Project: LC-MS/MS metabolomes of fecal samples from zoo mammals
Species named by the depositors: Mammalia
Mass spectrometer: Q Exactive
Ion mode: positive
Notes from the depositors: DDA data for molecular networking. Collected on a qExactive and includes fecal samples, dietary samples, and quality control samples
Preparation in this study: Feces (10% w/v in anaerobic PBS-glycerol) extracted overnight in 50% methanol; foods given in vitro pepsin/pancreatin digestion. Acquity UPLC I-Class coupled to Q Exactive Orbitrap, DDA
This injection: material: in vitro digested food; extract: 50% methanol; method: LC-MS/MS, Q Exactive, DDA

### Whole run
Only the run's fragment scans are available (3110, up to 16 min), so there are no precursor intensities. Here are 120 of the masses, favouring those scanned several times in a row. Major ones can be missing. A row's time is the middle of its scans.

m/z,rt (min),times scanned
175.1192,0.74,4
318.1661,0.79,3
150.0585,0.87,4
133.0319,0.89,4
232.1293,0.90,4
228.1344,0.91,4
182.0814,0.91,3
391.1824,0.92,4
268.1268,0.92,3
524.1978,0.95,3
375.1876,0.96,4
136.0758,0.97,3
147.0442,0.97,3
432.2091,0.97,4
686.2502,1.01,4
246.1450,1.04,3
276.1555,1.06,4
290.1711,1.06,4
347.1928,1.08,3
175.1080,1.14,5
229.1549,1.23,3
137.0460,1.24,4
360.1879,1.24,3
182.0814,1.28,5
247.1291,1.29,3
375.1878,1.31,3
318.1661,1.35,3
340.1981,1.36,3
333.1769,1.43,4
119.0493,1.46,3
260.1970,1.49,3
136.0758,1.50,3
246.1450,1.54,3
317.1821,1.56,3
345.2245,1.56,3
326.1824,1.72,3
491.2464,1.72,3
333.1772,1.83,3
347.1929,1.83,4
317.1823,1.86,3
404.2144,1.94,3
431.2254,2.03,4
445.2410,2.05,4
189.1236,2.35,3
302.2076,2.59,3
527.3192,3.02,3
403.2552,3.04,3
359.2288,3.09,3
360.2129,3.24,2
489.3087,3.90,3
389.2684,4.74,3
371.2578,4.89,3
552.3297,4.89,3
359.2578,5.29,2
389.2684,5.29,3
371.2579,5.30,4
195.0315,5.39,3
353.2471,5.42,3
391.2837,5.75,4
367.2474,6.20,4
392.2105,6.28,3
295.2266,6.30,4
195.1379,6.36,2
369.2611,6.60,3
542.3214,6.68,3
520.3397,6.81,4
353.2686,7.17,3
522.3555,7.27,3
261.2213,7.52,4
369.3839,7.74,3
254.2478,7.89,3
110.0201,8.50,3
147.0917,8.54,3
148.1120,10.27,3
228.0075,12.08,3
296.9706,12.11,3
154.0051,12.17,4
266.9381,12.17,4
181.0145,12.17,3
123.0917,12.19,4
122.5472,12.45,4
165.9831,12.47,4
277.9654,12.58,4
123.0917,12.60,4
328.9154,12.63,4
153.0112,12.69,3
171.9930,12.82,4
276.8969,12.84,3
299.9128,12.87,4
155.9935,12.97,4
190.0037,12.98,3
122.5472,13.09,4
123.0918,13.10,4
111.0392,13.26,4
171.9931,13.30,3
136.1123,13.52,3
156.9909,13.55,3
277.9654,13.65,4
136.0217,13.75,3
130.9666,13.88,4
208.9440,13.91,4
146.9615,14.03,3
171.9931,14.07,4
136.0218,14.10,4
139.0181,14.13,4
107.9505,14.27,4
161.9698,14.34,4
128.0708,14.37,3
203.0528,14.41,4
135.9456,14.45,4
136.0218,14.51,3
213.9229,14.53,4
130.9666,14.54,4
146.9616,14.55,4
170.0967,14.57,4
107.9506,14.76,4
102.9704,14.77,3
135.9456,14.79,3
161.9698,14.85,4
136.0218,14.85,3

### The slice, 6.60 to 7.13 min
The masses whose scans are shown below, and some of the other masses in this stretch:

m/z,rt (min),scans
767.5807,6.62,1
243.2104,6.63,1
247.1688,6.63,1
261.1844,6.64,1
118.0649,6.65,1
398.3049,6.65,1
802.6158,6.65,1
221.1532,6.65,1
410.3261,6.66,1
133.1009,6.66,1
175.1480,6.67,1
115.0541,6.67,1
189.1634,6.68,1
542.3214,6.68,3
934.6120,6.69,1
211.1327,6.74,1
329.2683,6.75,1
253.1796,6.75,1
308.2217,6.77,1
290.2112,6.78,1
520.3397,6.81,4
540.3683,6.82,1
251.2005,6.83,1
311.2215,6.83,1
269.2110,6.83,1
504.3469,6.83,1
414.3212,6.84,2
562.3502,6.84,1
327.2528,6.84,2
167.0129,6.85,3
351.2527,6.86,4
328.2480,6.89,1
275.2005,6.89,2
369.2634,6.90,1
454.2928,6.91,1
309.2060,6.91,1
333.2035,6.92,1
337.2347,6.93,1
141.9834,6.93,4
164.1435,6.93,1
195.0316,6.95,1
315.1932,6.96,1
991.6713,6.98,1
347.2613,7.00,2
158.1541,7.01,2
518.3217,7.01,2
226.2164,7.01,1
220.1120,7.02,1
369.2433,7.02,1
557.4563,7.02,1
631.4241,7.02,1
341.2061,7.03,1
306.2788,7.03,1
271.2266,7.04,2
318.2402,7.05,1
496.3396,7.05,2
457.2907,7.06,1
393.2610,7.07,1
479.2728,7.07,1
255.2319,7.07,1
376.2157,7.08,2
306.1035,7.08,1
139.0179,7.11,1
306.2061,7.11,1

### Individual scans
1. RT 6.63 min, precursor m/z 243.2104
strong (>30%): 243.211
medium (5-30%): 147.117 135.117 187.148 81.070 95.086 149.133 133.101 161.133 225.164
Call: Composition C18H27+; not identified further. (p = 1.00)

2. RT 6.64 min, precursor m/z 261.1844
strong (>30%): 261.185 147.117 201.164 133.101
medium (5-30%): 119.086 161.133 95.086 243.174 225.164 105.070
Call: Composition C17H25O2+; not identified further. (p = 1.00)

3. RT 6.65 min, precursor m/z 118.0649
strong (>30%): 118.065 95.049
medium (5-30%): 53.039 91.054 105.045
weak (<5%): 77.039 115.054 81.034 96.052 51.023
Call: Fragments: 91.054 C7H7+, 77.039 C6H5+, 53.039 C4H5+. Tentative composition C8H8N+.

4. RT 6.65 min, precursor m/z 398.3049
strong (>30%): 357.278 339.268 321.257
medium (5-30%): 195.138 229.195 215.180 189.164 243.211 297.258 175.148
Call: Fragment formulas: 357.278 C24H37O2+, 339.268 C24H35O+, 321.257 C24H33+. Tentative composition C26H40NO2+. (p = 0.65).
Chance of each structure for C26H43NO4 [M+H-2H2O]+:
- CC(=O)NC1CC2CC(O)CCC2(C)C2CCC3(C)C(C(C)CCC(=O)O)CCC3C12, p=0.10
- CC(=O)NC1CCC2(C)C(C1)CC(O)C1C2CCC2(C)C(C(C)CCC(=O)O)CCC12 (in silico), p=0.07
- other, p=0.83

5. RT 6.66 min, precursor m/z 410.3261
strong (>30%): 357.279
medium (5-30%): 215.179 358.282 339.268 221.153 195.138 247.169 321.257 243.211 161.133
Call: [M+NH4]+ of C24H40O4: ChenoDeoxyCholic acid, CC(CCC(=O)O)C1CCC2C3C(O)CC4CC(O)CCC4(C)C3CCC12C, or an isomer much like it. (p = 0.91) Likely class: Steroids and steroid derivatives.

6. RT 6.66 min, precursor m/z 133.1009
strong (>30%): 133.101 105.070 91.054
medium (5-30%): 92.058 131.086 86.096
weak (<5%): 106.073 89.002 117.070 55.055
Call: Level 4: C10H13+.

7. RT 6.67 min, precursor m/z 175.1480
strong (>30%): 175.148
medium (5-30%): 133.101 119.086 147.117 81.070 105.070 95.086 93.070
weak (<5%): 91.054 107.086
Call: Composition C13H19+; not identified further. (p = 1.00)

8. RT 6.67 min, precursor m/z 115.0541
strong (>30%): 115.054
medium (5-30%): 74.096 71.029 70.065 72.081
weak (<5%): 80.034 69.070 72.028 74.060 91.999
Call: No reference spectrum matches. Formula: undetermined.

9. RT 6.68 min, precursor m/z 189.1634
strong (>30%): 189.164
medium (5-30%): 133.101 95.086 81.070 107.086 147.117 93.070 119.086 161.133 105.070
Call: Fragment formulas: 147.117 C11H15+, 133.101 C10H13+, 107.086 C8H11+, 95.086 C7H11+, 93.070 C7H9+, 81.070 C6H9+. Composition C14H21+; not identified further. (p = 1.00)

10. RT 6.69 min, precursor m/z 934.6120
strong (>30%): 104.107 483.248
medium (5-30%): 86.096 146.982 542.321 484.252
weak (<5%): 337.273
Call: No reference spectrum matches. Formula: undetermined. Fragments with one fitting formula: 104.107 C5H14NO+, 86.096 C5H12N+. Possible markers: 104.107 (choline).

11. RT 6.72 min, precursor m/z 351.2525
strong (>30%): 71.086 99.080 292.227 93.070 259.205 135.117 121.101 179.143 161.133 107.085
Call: Tentative composition C21H35O4+. (p = 0.54)

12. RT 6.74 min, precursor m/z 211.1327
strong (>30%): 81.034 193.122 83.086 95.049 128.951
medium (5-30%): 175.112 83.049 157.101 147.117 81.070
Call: Composition C12H19O3+; not identified further. (p = 1.00)

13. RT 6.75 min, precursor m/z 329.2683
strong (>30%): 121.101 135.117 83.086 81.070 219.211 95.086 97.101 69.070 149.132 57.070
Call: [M+H]+ of MG 16:1, C19H36O4. (p = 0.97)

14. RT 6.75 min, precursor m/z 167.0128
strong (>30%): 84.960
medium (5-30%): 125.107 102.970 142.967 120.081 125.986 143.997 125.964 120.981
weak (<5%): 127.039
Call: Likely inorganic or metal-containing ion. This scan alone may not settle the call. (p = 0.78)

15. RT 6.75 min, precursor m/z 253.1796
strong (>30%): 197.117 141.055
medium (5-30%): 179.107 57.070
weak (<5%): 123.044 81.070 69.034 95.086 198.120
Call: Composition C15H25O3+; not identified further. (p = 1.00)

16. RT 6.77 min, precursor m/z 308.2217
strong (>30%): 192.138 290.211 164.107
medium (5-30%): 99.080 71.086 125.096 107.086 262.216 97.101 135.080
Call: Peaks explained: 290.211 C18H28NO2+, 192.138 C12H18NO+. Composition C18H30NO3+; not identified further. (p = 0.99)

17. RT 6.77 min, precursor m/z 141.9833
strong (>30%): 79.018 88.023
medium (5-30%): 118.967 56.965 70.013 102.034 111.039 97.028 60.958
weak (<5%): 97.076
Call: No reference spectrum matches. Formula: undetermined. Fragments with one fitting formula: 79.018 C5H3O+.

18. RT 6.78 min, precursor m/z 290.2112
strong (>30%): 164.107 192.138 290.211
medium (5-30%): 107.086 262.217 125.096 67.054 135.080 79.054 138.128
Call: Composition C18H28NO2+; not identified further. (p = 1.00)

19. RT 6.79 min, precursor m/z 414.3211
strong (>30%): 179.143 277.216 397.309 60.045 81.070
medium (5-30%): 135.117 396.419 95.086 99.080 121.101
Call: Composition C23H44NO5+; not identified further. (p = 0.94)

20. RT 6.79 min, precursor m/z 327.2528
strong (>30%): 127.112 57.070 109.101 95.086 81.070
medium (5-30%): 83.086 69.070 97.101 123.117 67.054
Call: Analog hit: MG 14:0 | [M+H-H2O]+ | delta +42.0106 | +C2H2O. (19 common, 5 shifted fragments) Ion formula C19H35O4+. The link is tentative.

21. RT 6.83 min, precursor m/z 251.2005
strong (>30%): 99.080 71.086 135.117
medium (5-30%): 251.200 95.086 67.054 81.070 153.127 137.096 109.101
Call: Composition C16H27O2+; not identified further. (p = 1.00)

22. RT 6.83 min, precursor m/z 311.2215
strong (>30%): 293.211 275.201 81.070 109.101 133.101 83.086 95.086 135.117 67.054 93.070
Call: Composition C18H31O4+; not identified further. (p = 1.00)

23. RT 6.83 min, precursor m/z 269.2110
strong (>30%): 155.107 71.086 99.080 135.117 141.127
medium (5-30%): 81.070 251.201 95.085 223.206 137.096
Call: Peaks explained: 155.107 C9H15O2+, 71.086 C5H11+. Composition C16H29O3+; not identified further. (p = 0.99)

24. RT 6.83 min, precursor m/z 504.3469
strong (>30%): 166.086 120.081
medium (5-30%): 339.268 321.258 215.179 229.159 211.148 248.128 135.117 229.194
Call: Marker ions: 120.081 phenylalanine immonium. [M+H-2H2O]+ of Phe-DCA (C33H49NO5); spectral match. CC(CCC(=O)NC(Cc1ccccc1)C(=O)O)C1CCC2C3CCC4CC(O)CCC4(C)C3CC(O)C12C Ambiguous: Phenylalanine conjugated chenodeoxycholic acid (CC(CCC(=O)NC(Cc1ccccc1)C(=O)O)C1CCC2C3C(O)CC4CC(O)CCC4(C)C3CCC12C) fits too.

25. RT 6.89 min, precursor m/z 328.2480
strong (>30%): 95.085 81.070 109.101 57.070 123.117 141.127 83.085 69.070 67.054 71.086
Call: Composition C18H34NO4+; not identified further. (p = 1.00)

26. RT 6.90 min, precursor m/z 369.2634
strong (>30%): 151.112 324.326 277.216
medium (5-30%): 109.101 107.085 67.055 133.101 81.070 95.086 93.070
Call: Assigned ions: 277.216 C18H29O2+, 151.112 C10H15O+, 109.101 C8H13+, 107.085 C8H11+. Probably MG 18:3;O, C21H36O5, as [M+H]+. (p = 0.70)

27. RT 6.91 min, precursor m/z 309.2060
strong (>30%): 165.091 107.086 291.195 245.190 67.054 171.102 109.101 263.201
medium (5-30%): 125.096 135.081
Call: Composition C18H29O4+; not identified further. This ion alone may not settle the call. (p = 0.96)

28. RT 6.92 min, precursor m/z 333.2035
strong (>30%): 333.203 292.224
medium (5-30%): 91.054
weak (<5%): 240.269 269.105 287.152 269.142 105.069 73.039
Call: Tentative composition C18H30NaO4+. This scan alone may not settle the call.

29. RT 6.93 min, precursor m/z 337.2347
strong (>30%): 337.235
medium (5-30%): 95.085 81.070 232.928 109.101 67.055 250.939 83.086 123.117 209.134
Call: Tentative composition C18H34NaO4+. This ion alone may not settle the call. (p = 0.86)

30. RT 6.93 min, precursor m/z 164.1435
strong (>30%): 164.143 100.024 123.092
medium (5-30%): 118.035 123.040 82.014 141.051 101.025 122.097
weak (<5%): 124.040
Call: Tentative composition C11H18N+. This spectrum alone may not be enough to confirm it. Much of the strong signal is not assigned to this ion.

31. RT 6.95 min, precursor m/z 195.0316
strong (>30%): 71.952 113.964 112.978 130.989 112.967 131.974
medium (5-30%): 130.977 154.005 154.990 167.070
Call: Likely inorganic or metal-containing ion. (p = 0.80)

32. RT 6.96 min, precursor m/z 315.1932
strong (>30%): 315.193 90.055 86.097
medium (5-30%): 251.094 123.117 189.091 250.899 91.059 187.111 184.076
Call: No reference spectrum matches. Formula: undetermined. Fragments with one fitting formula: 123.117 C9H15+, 90.055 C3H8NO2+, 86.097 C5H12N+.

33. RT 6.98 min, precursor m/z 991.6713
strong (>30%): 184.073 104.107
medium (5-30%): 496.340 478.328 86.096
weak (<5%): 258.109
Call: Peaks explained: 496.340 C24H51NO7P+, 478.328 C24H49NO6P+, 184.073 C5H15NO4P+, 104.107 C5H14NO+, 86.096 C5H12N+. Composition C48H101N2O14P2+; not identified further. (p = 0.98) Likely class: Glycerophospholipids.

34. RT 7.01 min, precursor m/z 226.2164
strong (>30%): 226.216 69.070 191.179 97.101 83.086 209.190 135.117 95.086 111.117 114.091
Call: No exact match. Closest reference: FA 18:1 amide ([M+H]+ 282.2791), shifted by -56.0626 (-C4H8). 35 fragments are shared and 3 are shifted. So [M+H]+ of C14H27NO. Reads as C4H8 fewer (shorter chain).

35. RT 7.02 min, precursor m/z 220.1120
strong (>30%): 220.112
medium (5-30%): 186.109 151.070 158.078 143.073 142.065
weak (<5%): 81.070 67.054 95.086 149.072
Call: C16H14N+; most likely C16H13N as [M+H]+. No structure assigned.

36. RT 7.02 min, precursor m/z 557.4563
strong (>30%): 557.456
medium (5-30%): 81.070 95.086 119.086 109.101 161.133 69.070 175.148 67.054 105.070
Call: Composition C36H61O4+; not identified further. (p = 1.00) Likely class: Fatty Acyls.

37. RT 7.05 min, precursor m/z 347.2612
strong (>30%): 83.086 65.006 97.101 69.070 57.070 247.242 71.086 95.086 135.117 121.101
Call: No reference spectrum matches. Formula candidates: C19H39O3S+ 0.69. The first would be C19H38O3S as [M+H]+. Under C19H39O3S+: assigned ions: 83.086 C6H11+, 65.006 CH5OS+.

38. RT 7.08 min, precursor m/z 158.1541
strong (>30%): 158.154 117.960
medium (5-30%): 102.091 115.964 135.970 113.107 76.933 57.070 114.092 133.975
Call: Tentative composition C9H20NO+. This spectrum alone may not be enough to confirm it.

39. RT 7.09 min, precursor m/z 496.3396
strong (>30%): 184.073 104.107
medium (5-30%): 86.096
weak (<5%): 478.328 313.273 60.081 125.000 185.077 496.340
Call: Level 3: LPC 16:0 | C24H50NO7P | [M+H]+.

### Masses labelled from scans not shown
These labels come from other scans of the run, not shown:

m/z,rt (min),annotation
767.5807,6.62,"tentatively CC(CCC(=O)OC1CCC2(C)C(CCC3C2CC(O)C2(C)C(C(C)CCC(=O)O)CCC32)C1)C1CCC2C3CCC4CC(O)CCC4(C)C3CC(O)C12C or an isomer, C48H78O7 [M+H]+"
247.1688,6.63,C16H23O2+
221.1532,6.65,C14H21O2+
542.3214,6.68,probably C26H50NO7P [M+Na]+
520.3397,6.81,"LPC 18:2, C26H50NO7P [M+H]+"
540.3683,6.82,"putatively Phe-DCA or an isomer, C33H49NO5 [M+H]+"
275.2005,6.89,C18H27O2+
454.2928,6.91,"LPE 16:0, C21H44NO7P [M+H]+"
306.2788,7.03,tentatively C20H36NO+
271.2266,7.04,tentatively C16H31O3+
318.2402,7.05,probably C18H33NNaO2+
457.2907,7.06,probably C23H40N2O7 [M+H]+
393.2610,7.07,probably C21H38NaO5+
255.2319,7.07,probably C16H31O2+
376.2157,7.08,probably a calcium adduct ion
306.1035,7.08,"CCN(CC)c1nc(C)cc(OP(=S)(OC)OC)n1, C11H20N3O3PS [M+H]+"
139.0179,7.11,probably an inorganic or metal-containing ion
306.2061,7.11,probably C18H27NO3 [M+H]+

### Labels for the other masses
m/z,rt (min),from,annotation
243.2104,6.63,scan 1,C18H27+
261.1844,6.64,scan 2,C17H25O2+
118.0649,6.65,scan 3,tentatively C8H8N+
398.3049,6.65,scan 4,tentatively C26H40NO2+
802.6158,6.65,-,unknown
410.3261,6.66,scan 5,"ChenoDeoxyCholic acid or an isomer, C24H40O4 [M+NH4]+"
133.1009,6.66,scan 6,C10H13+
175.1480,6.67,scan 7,C13H19+
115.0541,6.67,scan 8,unknown
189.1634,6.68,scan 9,C14H21+
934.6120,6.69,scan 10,unknown
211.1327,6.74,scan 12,C12H19O3+
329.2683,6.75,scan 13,"MG 16:1, C19H36O4 [M+H]+"
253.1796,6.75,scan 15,C15H25O3+
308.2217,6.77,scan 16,C18H30NO3+
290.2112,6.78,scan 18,C18H28NO2+
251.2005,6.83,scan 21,C16H27O2+
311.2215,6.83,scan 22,C18H31O4+
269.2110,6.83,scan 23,C16H29O3+
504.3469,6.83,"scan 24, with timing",probably [M+H-2H2O]+ of the molecule that gives 540.3683 (putatively Phe-DCA or an isomer)
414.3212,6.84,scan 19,C23H44NO5+
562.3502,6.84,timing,probably [M+Na]+ of the molecule that gives 540.3683 (putatively Phe-DCA or an isomer)
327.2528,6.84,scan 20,C19H35O4+
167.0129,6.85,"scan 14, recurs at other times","probably an inorganic or metal-containing ion (perhaps background, or a peak's tail)"
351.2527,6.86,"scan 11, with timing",probably [M+H-H2O]+ of the molecule that gives 369.2634 (likely MG 18:3;O)
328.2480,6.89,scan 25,C18H34NO4+
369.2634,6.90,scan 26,"likely MG 18:3;O, C21H36O5 [M+H]+"
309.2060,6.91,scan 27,probably C18H29O4+
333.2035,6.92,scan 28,tentatively C18H30NaO4+
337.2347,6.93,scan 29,tentatively C18H34NaO4+
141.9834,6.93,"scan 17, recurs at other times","unknown (perhaps background, or a peak's tail)"
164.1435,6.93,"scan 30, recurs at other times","tentatively C11H18N+ (the spectrum may be mixed) (perhaps background, or a peak's tail)"
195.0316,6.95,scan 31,probably an inorganic or metal-containing ion
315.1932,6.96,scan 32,unknown
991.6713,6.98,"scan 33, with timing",probably [2M+H]+ of the molecule that gives 496.3396 (LPC 16:0)
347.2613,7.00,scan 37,unknown
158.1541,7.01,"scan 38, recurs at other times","tentatively C9H20NO+ (perhaps background, or a peak's tail)"
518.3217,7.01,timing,probably [M+Na]+ of the molecule that gives 496.3396 (LPC 16:0)
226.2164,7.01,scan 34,probably C14H27NO [M+H]+
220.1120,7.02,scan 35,probably C16H13N [M+H]+
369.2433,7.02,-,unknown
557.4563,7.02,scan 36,C36H61O4+
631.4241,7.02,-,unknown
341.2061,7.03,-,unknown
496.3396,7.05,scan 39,"LPC 16:0, C24H50NO7P [M+H]+"
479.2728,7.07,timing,probably [M+Na]+ of the molecule that gives 457.2907 (C23H40N2O7)

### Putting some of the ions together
- At 6.82 min, 3 masses probably come from one molecule, putatively Phe-DCA or an isomer (C33H49NO5): 540.3683 [M+H]+, 562.3502 [M+Na]+ and 504.3469 [M+H-2H2O]+.
- At 6.90 min, 2 masses probably come from one molecule, likely MG 18:3;O (C21H36O5): 369.2634 [M+H]+ and 351.2527 [M+H-H2O]+.
- At 7.05 min, 3 masses probably come from one molecule, LPC 16:0 (C24H50NO7P): 496.3396 [M+H]+, 518.3217 [M+Na]+ and 991.6713 [2M+H]+.
- At 7.06 min, 2 masses probably come from one molecule, C23H40N2O7: 457.2907 [M+H]+ and 479.2728 [M+Na]+.